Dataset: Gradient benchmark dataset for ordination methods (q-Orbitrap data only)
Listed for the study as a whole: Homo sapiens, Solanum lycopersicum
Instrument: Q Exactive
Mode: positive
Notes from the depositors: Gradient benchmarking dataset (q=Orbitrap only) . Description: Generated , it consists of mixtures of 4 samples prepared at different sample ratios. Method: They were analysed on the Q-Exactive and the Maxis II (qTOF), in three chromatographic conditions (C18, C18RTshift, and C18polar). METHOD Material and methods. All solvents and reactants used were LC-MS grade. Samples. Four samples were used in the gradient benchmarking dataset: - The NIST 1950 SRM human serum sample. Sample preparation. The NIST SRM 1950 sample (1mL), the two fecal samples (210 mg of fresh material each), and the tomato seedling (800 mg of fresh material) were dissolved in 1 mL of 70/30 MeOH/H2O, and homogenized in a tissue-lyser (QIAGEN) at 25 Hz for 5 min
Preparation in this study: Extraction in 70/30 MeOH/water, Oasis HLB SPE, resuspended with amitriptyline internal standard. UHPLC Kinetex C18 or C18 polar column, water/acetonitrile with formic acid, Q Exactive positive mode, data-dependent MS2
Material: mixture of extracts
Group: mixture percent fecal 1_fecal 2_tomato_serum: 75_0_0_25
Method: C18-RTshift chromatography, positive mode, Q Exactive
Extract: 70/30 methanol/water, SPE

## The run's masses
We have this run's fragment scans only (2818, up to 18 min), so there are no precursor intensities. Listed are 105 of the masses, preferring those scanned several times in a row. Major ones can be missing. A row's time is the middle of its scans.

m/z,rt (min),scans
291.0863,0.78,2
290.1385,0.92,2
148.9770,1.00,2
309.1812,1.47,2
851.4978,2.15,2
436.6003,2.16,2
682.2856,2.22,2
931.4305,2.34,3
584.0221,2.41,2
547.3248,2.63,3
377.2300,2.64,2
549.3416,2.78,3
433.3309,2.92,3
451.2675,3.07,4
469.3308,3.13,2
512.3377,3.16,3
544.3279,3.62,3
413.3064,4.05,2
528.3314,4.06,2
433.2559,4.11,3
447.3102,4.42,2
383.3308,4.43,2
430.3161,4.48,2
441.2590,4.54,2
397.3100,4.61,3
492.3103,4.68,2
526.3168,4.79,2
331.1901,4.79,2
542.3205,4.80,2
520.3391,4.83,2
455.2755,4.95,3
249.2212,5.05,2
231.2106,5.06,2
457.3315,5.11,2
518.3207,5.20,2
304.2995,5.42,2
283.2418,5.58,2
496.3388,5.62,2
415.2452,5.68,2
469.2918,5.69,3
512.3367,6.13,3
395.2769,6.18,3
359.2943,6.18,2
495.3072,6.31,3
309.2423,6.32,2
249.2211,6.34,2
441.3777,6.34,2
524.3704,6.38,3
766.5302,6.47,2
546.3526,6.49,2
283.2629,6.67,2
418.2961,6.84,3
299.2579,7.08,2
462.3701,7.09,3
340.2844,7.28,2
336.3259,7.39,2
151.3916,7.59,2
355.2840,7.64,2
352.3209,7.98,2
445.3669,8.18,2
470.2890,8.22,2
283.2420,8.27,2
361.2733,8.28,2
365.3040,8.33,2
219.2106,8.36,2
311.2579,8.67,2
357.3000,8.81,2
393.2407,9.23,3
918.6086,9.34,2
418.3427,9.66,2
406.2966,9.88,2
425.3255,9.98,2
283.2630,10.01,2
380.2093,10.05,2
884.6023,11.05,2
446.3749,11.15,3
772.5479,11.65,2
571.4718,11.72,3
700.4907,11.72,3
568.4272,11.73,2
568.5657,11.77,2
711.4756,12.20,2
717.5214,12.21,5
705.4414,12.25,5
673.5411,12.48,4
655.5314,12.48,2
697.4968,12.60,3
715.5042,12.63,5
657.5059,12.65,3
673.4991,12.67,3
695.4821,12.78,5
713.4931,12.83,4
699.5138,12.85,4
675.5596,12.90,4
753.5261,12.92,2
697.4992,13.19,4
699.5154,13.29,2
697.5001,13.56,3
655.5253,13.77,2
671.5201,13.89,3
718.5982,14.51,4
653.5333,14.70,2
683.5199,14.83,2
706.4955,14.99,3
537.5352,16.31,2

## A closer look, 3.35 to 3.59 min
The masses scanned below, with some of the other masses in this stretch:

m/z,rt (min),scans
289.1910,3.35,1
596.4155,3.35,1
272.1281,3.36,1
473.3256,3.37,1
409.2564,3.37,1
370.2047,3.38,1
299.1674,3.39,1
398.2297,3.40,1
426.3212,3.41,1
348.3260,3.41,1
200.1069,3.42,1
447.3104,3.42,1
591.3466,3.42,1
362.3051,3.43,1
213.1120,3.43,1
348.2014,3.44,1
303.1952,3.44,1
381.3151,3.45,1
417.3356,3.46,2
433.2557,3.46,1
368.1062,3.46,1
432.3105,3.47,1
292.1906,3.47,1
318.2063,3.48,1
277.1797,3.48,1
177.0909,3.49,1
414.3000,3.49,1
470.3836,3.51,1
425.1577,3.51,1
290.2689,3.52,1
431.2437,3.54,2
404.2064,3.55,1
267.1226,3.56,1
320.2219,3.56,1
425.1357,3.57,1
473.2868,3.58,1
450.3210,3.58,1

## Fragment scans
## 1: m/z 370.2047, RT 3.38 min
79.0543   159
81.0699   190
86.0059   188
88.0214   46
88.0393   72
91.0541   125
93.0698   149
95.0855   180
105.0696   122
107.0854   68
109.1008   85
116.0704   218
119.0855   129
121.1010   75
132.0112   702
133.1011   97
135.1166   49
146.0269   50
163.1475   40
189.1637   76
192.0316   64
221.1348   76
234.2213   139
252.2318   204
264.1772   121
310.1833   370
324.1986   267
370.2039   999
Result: C19H32NO4S+; most likely C19H31NO4S as [M+H]+. No structure assigned. Likely class: Carboxylic acids and derivatives.
Fragment ions:
79.0543 C6H7+
81.0699 C6H9+
86.0059 C3H4NS+
88.0214 C3H6NS+
88.0393 C3H6NO2+
91.0541 C7H7+
93.0698 C7H9+
95.0855 C7H11+
105.0696 C8H9+
107.0854 C8H11+
109.1008 C8H13+
116.0704 C5H10NO2+
119.0855 C9H11+
132.0112 C4H6NO2S+
146.0269 C5H8NO2S+
163.1475 C12H19+
189.1637 C14H21+
192.0316 C6H10NO4S+
221.1348 C14H21S+
234.2213 C16H28N+
252.2318 C16H30NO+
264.1772 C16H26NS+
310.1833 C17H28NO2S+ (C2H4O2 lost)
324.1986 C18H30NO2S+ (CH2O2 lost)
370.2039 C19H32NO4S+ (precursor)

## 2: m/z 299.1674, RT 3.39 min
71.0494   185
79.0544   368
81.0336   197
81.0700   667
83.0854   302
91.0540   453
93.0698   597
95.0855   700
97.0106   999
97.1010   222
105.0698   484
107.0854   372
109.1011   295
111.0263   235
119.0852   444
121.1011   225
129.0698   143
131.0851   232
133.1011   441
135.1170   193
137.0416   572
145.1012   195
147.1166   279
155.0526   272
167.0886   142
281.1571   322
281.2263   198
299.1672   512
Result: The ion is best explained as C16H27O3S+.
Fragment ions:
71.0494 C4H7O+
79.0544 C6H7+
81.0336 C5H5O+
81.0700 C6H9+
83.0854 C6H11+
91.0540 C7H7+
93.0698 C7H9+
95.0855 C7H11+
97.0106 C5H5S+
97.1010 C7H13+
105.0698 C8H9+
107.0854 C8H11+
109.1011 C8H13+
111.0263 C6H7S+
119.0852 C9H11+
129.0698 C10H9+
131.0851 C10H11+
137.0416 C8H9S+
145.1012 C11H13+
147.1166 C11H15+
155.0526 C8H11OS+
167.0886 C10H15S+
281.1571 C16H25O2S+ (H2O lost)
299.1672 C16H27O3S+ (precursor)

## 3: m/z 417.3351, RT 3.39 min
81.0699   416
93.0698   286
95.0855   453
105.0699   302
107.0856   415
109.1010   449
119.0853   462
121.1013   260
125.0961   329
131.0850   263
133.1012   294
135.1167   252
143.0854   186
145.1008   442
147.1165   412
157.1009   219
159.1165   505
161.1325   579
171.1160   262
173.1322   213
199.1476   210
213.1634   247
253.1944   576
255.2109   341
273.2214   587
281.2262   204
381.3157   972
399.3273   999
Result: The ion is C27H45O3+. Likely class: Steroids and steroid derivatives.
Fragment ions:
81.0699 C6H9+
93.0698 C7H9+
95.0855 C7H11+
105.0699 C8H9+
107.0856 C8H11+
109.1010 C8H13+
119.0853 C9H11+
125.0961 C8H13O+
131.0850 C10H11+
143.0854 C11H11+
145.1008 C11H13+
147.1165 C11H15+
157.1009 C12H13+
159.1165 C12H15+
161.1325 C12H17+
171.1160 C13H15+
173.1322 C13H17+
199.1476 C15H19+
213.1634 C16H21+
255.2109 C19H27+
273.2214 C19H29O+
381.3157 C27H41O+ (2 H2O lost)

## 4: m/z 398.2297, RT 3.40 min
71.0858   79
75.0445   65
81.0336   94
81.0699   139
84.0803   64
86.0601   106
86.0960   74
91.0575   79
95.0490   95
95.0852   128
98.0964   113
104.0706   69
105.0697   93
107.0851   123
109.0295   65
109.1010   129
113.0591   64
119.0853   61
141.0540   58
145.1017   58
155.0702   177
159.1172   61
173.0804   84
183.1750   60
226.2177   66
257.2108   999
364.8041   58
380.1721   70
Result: lysophosphatidylethanolamine; LPE 12:0; C17H36NO7P; [M+H]+.
Fragment ions:
71.0858 C5H11+
75.0445 C3H7O2+
81.0336 C5H5O+
81.0699 C6H9+
84.0803 C5H10N+
86.0601 C4H8NO+
95.0490 C6H7O+
95.0852 C7H11+
98.0964 C6H12N+
104.0706 C4H10NO2+
105.0697 C8H9+
107.0851 C8H11+
109.1010 C8H13+
113.0591 C6H9O2+
119.0853 C9H11+
141.0540 C7H9O3+
145.1017 C11H13+
155.0702 C8H11O3+
159.1172 C12H15+
173.0804 C8H13O4+
183.1750 C12H23O+
257.2108 C15H29O3+

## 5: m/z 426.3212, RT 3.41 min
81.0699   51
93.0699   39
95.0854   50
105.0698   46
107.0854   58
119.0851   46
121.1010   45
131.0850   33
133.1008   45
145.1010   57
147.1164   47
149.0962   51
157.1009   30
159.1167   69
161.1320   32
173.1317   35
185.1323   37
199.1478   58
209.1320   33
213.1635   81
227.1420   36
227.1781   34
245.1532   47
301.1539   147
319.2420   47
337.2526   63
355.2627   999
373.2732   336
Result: Level 2: cholic acid | C24H40O5 | [M+NH4]+ | CC(CCC(=O)O)C1CCC2C3C(O)CC4CC(O)CCC4(C)C3CC(O)C12C. Class: Lipids and lipid-like molecules > Steroids and steroid derivatives.
Fragment ions:
81.0699 C6H9+
93.0699 C7H9+
95.0854 C7H11+
105.0698 C8H9+
107.0854 C8H11+
119.0851 C9H11+
131.0850 C10H11+
145.1010 C11H13+
147.1164 C11H15+
157.1009 C12H13+
159.1167 C12H15+
161.1320 C12H17+
173.1317 C13H17+
185.1323 C14H17+
199.1478 C15H19+
209.1320 C16H17+
213.1635 C16H21+
227.1420 C16H19O+
337.2526 C24H33O+
355.2627 C24H35O2+
373.2732 C24H37O3+ (2 H2O + NH3 lost)

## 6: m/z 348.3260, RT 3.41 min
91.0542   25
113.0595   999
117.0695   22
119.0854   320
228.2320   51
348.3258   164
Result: The ion is C23H42NO+. A better scan would help confirm this. Much of the strong signal is not assigned to this ion.

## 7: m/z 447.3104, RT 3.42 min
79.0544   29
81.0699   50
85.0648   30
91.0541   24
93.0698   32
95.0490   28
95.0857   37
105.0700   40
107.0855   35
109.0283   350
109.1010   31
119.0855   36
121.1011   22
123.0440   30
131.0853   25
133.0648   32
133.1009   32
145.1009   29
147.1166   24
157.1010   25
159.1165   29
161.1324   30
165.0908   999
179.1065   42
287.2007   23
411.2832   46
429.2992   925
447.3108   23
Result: The ion is C27H43O5+.
Fragment ions:
81.0699 C6H9+
105.0700 C8H9+
109.0283 C6H5O2+
165.0908 C10H13O2+
179.1065 C11H15O2+
429.2992 C27H41O4+ (H2O lost)
447.3108 C27H43O5+ (precursor)

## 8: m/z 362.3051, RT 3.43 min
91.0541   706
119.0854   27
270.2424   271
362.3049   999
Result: The ion is C23H40NO2+.
Fragment ions:
91.0541 C7H7+
270.2424 C16H32NO2+ (C7H8 lost)
362.3049 C23H40NO2+ (precursor)

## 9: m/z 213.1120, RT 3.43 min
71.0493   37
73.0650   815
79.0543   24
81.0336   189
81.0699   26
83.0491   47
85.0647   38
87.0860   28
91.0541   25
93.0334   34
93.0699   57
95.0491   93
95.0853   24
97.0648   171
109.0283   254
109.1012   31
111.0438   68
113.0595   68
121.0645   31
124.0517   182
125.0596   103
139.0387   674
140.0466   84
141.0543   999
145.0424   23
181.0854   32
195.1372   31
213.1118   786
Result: The ion is C11H17O4+.
Fragment ions:
73.0650 C4H9O+
81.0336 C5H5O+
83.0491 C5H7O+
93.0699 C7H9+
95.0491 C6H7O+
97.0648 C6H9O+
109.0283 C6H5O2+
111.0438 C6H7O2+
113.0595 C6H9O2+
124.0517 C7H8O2+•
125.0596 C7H9O2+ (C4H8O2 lost)
139.0387 C7H7O3+ (C4H10O lost)
141.0543 C7H9O3+ (C4H8O lost)
213.1118 C11H17O4+ (precursor)

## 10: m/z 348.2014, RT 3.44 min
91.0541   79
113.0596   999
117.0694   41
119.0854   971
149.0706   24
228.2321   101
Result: Best ion formula, uncertain: C16H30NO7+.
Fragment ions:
91.0541 C7H7+
113.0596 C6H9O2+
117.0694 C9H9+
119.0854 C9H11+

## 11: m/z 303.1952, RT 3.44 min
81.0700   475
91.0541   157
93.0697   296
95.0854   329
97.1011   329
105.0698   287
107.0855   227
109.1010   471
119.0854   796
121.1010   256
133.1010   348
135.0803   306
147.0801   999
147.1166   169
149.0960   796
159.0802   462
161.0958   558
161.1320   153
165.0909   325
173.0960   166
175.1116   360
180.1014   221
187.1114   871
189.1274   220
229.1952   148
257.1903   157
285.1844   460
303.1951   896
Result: The ion is C19H27O3+.
Fragment ions:
81.0700 C6H9+
91.0541 C7H7+
93.0697 C7H9+
95.0854 C7H11+
97.1011 C7H13+
105.0698 C8H9+
107.0855 C8H11+
109.1010 C8H13+
119.0854 C9H11+
135.0803 C9H11O+
147.0801 C10H11O+
147.1166 C11H15+
149.0960 C10H13O+
159.0802 C11H11O+
161.0958 C11H13O+
161.1320 C12H17+
165.0909 C10H13O2+
173.0960 C12H13O+
175.1116 C12H15O+
187.1114 C13H15O+
189.1274 C13H17O+
229.1952 C17H25+ (C2H2O3 lost)
257.1903 C18H25O+ (CH2O2 lost)
285.1844 C19H25O2+ (H2O lost)
303.1951 C19H27O3+ (precursor)

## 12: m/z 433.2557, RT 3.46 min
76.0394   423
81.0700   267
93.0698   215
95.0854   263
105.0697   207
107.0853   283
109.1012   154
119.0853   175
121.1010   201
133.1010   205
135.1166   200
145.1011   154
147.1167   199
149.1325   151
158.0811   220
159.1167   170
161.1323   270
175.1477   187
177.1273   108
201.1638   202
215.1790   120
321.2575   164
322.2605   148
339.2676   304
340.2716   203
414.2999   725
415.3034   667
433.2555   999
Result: Small ions: 161.1323 C12H17+, 159.1167 C12H15+, 158.0811 C7H12NO3+, 149.1325 C11H17+, 147.1167 C11H15+, 145.1011 C11H13+, 119.0853 C9H11+, 109.1012 C8H13+, 107.0853 C8H11+, 105.0697 C8H9+, 95.0854 C7H11+, 93.0698 C7H9+, 81.0700 C6H9+, 76.0394 C2H6NO2+.

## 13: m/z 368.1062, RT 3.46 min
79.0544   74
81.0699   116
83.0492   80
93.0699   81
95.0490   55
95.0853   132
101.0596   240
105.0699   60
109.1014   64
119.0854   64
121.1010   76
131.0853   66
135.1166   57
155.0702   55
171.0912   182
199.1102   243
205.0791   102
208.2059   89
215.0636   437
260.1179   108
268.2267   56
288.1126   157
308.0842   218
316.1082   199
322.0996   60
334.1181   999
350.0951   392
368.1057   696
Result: Best ion formula, uncertain: C19H18N3O3S+.
Fragment ions:
79.0544 C6H7+
81.0699 C6H9+
83.0492 C5H7O+
93.0699 C7H9+
95.0490 C6H7O+
95.0853 C7H11+
101.0596 C5H9O2+
105.0699 C8H9+
119.0854 C9H11+
131.0853 C10H11+
155.0702 C8H11O3+
171.0912 C11H11N2+
199.1102 C12H13N3+•
205.0791 C11H13N2S+
215.0636 C12H11N2S+
260.1179 C17H14N3+
288.1126 C18H14N3O+ (CH4O2S lost)
308.0842 C17H14N3OS+ (C2H4O2 lost)
316.1082 C19H14N3O2+
322.0996 C18H16N3OS+ (CH2O2 lost)
334.1181 C19H16N3O3+ (H2S lost)
350.0951 C19H16N3O2S+ (H2O lost)
368.1057 C19H18N3O3S+ (precursor)

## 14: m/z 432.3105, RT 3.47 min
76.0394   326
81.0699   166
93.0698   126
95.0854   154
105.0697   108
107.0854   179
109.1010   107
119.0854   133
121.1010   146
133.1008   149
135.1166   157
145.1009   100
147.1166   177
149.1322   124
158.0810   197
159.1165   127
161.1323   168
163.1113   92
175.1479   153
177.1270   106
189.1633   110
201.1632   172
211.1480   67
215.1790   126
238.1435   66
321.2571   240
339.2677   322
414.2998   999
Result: [M+H-H2O]+, C26H43NO5, CC(CCC(=O)NCC(=O)O)C1CCC2C3C(O)CC4CC(O)CCC4(C)C3CCC12C, Glycoursodeoxycholic acid [level 2]. Compound class: Lipids and lipid-like molecules / Steroids and steroid derivatives.
Fragment ions:
76.0394 C2H6NO2+
81.0699 C6H9+
93.0698 C7H9+
95.0854 C7H11+
105.0697 C8H9+
107.0854 C8H11+
109.1010 C8H13+
119.0854 C9H11+
145.1009 C11H13+
147.1166 C11H15+
149.1322 C11H17+
158.0810 C7H12NO3+ from *C(C)CCC(=O)NCC(=O)O
159.1165 C12H15+
161.1323 C12H17+
163.1113 C11H15O+
175.1479 C13H19+
177.1270 C12H17O+
189.1633 C14H21+
201.1632 C15H21+
211.1480 C16H19+
215.1790 C16H23+
238.1435 C13H20NO3+
321.2571 C24H33+
339.2677 C24H35O+ (C2H7NO3 lost)
414.2998 C26H40NO3+ (H2O lost)

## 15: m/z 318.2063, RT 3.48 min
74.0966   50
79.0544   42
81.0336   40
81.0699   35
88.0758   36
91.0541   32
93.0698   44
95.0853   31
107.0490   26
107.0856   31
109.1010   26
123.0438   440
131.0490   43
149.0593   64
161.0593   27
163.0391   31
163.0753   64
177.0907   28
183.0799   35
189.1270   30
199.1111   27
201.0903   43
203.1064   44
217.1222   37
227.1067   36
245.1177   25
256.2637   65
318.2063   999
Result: The ion is C19H28NO3+.
Fragment ions:
74.0966 C4H12N+
79.0544 C6H7+
81.0336 C5H5O+
81.0699 C6H9+
88.0758 C4H10NO+
91.0541 C7H7+
93.0698 C7H9+
95.0853 C7H11+
107.0490 C7H7O+
107.0856 C8H11+
109.1010 C8H13+
123.0438 C7H7O2+
131.0490 C9H7O+
149.0593 C9H9O2+
161.0593 C10H9O2+
163.0391 C9H7O3+
163.0753 C10H11O2+
177.0907 C11H13O2+
189.1270 C13H17O+
199.1111 C14H15O+
201.0903 C13H13O2+
203.1064 C13H15O2+
217.1222 C14H17O2+
245.1177 C15H17O3+ (C4H11N lost)
318.2063 C19H28NO3+ (precursor)

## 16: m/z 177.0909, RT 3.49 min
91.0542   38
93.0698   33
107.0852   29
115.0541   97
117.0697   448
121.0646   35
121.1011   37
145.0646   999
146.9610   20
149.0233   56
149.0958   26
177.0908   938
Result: The ion is C11H13O2+.
Fragment ions:
115.0541 C9H7+ (C2H6O2 lost)
117.0697 C9H9+ (C2H4O2 lost)
145.0646 C10H9O+ (CH4O lost)
177.0908 C11H13O2+ (precursor)

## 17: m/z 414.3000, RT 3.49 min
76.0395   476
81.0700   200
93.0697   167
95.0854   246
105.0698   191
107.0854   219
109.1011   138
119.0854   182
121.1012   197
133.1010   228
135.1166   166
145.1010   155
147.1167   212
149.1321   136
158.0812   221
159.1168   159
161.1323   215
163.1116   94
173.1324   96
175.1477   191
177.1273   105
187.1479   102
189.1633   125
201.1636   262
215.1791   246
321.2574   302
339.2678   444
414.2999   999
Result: Comes out with scan 14, and the two masses fit one molecule, C26H43NO5, as [M+H-H2O]+ there and [M+H-2H2O]+ here. The ion is then C26H40NO3+.
Fragment ions:
76.0395 C2H6NO2+
81.0700 C6H9+
93.0697 C7H9+
95.0854 C7H11+
105.0698 C8H9+
107.0854 C8H11+
109.1011 C8H13+
119.0854 C9H11+
145.1010 C11H13+
147.1167 C11H15+
149.1321 C11H17+
158.0812 C7H12NO3+
159.1168 C12H15+
161.1323 C12H17+
163.1116 C11H15O+
173.1324 C13H17+
175.1477 C13H19+
177.1273 C12H17O+
187.1479 C14H19+
189.1633 C14H21+
201.1636 C15H21+
215.1791 C16H23+
321.2574 C24H33+ (C2H7NO3 lost)
339.2678 C24H35O+ (C2H5NO2 lost)
414.2999 C26H40NO3+ (precursor)

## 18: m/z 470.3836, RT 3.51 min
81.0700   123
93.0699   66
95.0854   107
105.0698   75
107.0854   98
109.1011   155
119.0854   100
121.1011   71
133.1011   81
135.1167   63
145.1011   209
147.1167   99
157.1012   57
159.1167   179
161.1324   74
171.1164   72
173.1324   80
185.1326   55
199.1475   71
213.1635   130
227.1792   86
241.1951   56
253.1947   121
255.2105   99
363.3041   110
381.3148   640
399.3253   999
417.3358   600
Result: Level 3: related to the [M+NH4]+ ion of trihydroxycholestanoic acid, CC(CCCC(C)C1CCC2C3C(O)CC4CC(O)CCC4(C)C3CC(O)C12C)C(=O)O, with +H2 (+2.0157 Da). That gives C27H48O5 ([M+NH4]+). Probably two more hydrogens (a reduced form); the site is not known. The scaffold is a hypothesis.
Fragment ions:
81.0700 C6H9+
93.0699 C7H9+
95.0854 C7H11+
105.0698 C8H9+
107.0854 C8H11+
109.1011 C8H13+
119.0854 C9H11+
145.1011 C11H13+
147.1167 C11H15+
157.1012 C12H13+
159.1167 C12H15+
161.1324 C12H17+
171.1164 C13H15+
173.1324 C13H17+
185.1326 C14H17+
199.1475 C15H19+
213.1635 C16H21+
227.1792 C17H23+
241.1951 C18H25+
253.1947 C19H25+
255.2105 C19H27+
381.3148 C27H41O+
399.3253 C27H43O2+
417.3358 C27H45O3+ (2 H2O + NH3 lost)

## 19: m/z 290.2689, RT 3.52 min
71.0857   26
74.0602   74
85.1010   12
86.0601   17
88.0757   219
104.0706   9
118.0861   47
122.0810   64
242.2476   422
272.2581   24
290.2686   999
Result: Best ion formula, uncertain: C16H36NO3+.
Fragment ions:
71.0857 C5H11+
74.0602 C3H8NO+
86.0601 C4H8NO+
88.0757 C4H10NO+
118.0861 C5H12NO2+
122.0810 C4H12NO3+
242.2476 C15H32NO+ (CH4O2 lost)
272.2581 C16H34NO2+ (H2O lost)
290.2686 C16H36NO3+ (precursor)

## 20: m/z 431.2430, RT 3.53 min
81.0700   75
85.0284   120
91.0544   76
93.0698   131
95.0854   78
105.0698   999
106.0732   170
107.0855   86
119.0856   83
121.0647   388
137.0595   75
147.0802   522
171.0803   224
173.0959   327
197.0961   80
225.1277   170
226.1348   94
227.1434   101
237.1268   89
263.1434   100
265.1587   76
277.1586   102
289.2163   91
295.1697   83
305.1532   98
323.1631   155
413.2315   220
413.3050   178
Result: [M+H]+ of C25H34O6; probably Budesonide, CCCC1OC2CC3C4CCC5=CC(=O)C=CC5(C)C4C(O)CC3(C)C2(C(=O)CO)O1 or a near isomer. Likely class: Steroids and steroid derivatives.
Structure candidates for C25H34O6 [M+H]+, most likely first:
Budesonide, CCCC1OC2CC3C4CCC5=CC(=O)C=CC5(C)C4C(O)CC3(C)C2(C(=O)CO)O1: 20%
CCCC1OCC2(O)C(=O)C3(C)CC(O)C4C(CCC5=CC(=O)C=CC54C)C3CC2O1: 11%
CCCC1OC2CC3C4CCC5=CC(=O)C=CC5(C)C4C(O)CC3(C)C(=O)C2(CO)O1: 8%
CCCC1OC2(CC3C4CCC5=CC(=O)C=CC5(C)C4C(O)CC3(C)C2C(=O)CO)O1: 7%
CC12C=CC(=O)C=C1CCC1C2C(O)CC2(C)C1CC1OCCCCOC12C(=O)CO: 4%
none of these: 50%
Fragment ions:
81.0700 C6H9+
85.0284 C4H5O2+
91.0544 C7H7+
93.0698 C7H9+
95.0854 C7H11+
105.0698 C8H9+
107.0855 C8H11+
119.0856 C9H11+
121.0647 C8H9O+
137.0595 C8H9O2+
147.0802 C10H11O+
171.0803 C12H11O+
173.0959 C12H13O+
197.0961 C14H13O+
225.1277 C16H17O+
227.1434 C16H19O+
237.1268 C17H17O+
265.1587 C19H21O+
289.2163 C19H29O2+
295.1697 C20H23O2+
413.2315 C25H33O5+ (H2O lost)

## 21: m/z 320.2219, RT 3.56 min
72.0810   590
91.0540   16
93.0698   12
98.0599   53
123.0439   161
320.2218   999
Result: Tentatively 9-(3,4-dihydroxyphenyl)-1-pyrrolidin-1-ylnonan-1-one, O=C(CCCCCCCCc1ccc(O)c(O)c1)N1CCCC1 or a related isomer (C19H29NO3, [M+H]+). Likely class: Phenols.
Structure candidates for C19H29NO3 [M+H]+, most likely first:
9-(3,4-dihydroxyphenyl)-1-pyrrolidin-1-ylnonan-1-one, O=C(CCCCCCCCc1ccc(O)c(O)c1)N1CCCC1: 30%
none of these: 70%
Fragment ions:
72.0810 C4H10N+
98.0599 C5H8NO+
123.0439 C7H7O2+
320.2218 C19H30NO3+ (precursor)

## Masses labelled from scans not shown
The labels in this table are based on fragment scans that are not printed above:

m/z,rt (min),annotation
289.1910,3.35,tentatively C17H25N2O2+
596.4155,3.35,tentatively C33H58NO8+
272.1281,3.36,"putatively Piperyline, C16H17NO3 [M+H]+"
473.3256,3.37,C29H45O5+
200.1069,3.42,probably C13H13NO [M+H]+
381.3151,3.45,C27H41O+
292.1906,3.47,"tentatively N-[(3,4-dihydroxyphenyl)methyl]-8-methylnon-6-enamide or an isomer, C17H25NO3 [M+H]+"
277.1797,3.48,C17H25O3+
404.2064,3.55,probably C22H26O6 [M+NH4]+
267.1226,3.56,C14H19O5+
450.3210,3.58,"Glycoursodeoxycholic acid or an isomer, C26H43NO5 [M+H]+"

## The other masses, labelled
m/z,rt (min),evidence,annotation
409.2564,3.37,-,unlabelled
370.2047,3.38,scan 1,probably C19H31NO4S [M+H]+
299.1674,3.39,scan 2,C16H27O3S+
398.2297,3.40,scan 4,"LPE 12:0, C17H36NO7P [M+H]+"
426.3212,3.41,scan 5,"putatively cholic acid, C24H40O5 [M+NH4]+"
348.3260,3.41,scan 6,probably C23H42NO+ (the spectrum may be mixed)
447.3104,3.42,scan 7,C27H43O5+
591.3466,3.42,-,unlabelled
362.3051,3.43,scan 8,C23H40NO2+
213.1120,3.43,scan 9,C11H17O4+
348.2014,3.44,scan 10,tentatively C16H30NO7+
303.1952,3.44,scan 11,C19H27O3+
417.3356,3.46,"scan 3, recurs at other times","C27H45O3+ (perhaps background, or a peak's tail)"
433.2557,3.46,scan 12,unlabelled
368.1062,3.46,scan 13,tentatively C19H18N3O3S+
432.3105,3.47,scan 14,"putatively Glycoursodeoxycholic acid, C26H43NO5 [M+H-H2O]+"
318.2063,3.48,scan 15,C19H28NO3+
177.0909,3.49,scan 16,C11H13O2+
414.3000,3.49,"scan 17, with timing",probably [M+H-2H2O]+ of the molecule that gives 432.3105 (putatively Glycoursodeoxycholic acid)
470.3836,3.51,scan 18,probably C27H48O5 [M+NH4]+
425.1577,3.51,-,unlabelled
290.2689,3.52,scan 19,tentatively C16H36NO3+
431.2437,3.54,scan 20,"likely Budesonide or an isomer, C25H34O6 [M+H]+"
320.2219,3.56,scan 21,"tentatively 9-(3,4-dihydroxyphenyl)-1-pyrrolidin-1-ylnonan-1-one or an isomer, C19H29NO3 [M+H]+"
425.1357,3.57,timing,probably [M+K]+ of the molecule that gives 404.2064 (C22H26O6)
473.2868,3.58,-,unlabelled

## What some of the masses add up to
- At 3.47 min, 2 masses probably come from one molecule, putatively Glycoursodeoxycholic acid (C26H43NO5): 432.3105 [M+H-H2O]+ and 414.3000 [M+H-2H2O]+.
- At 3.55 min, 2 masses probably come from one molecule, C22H26O6: 404.2064 [M+NH4]+ and 425.1357 [M+K]+.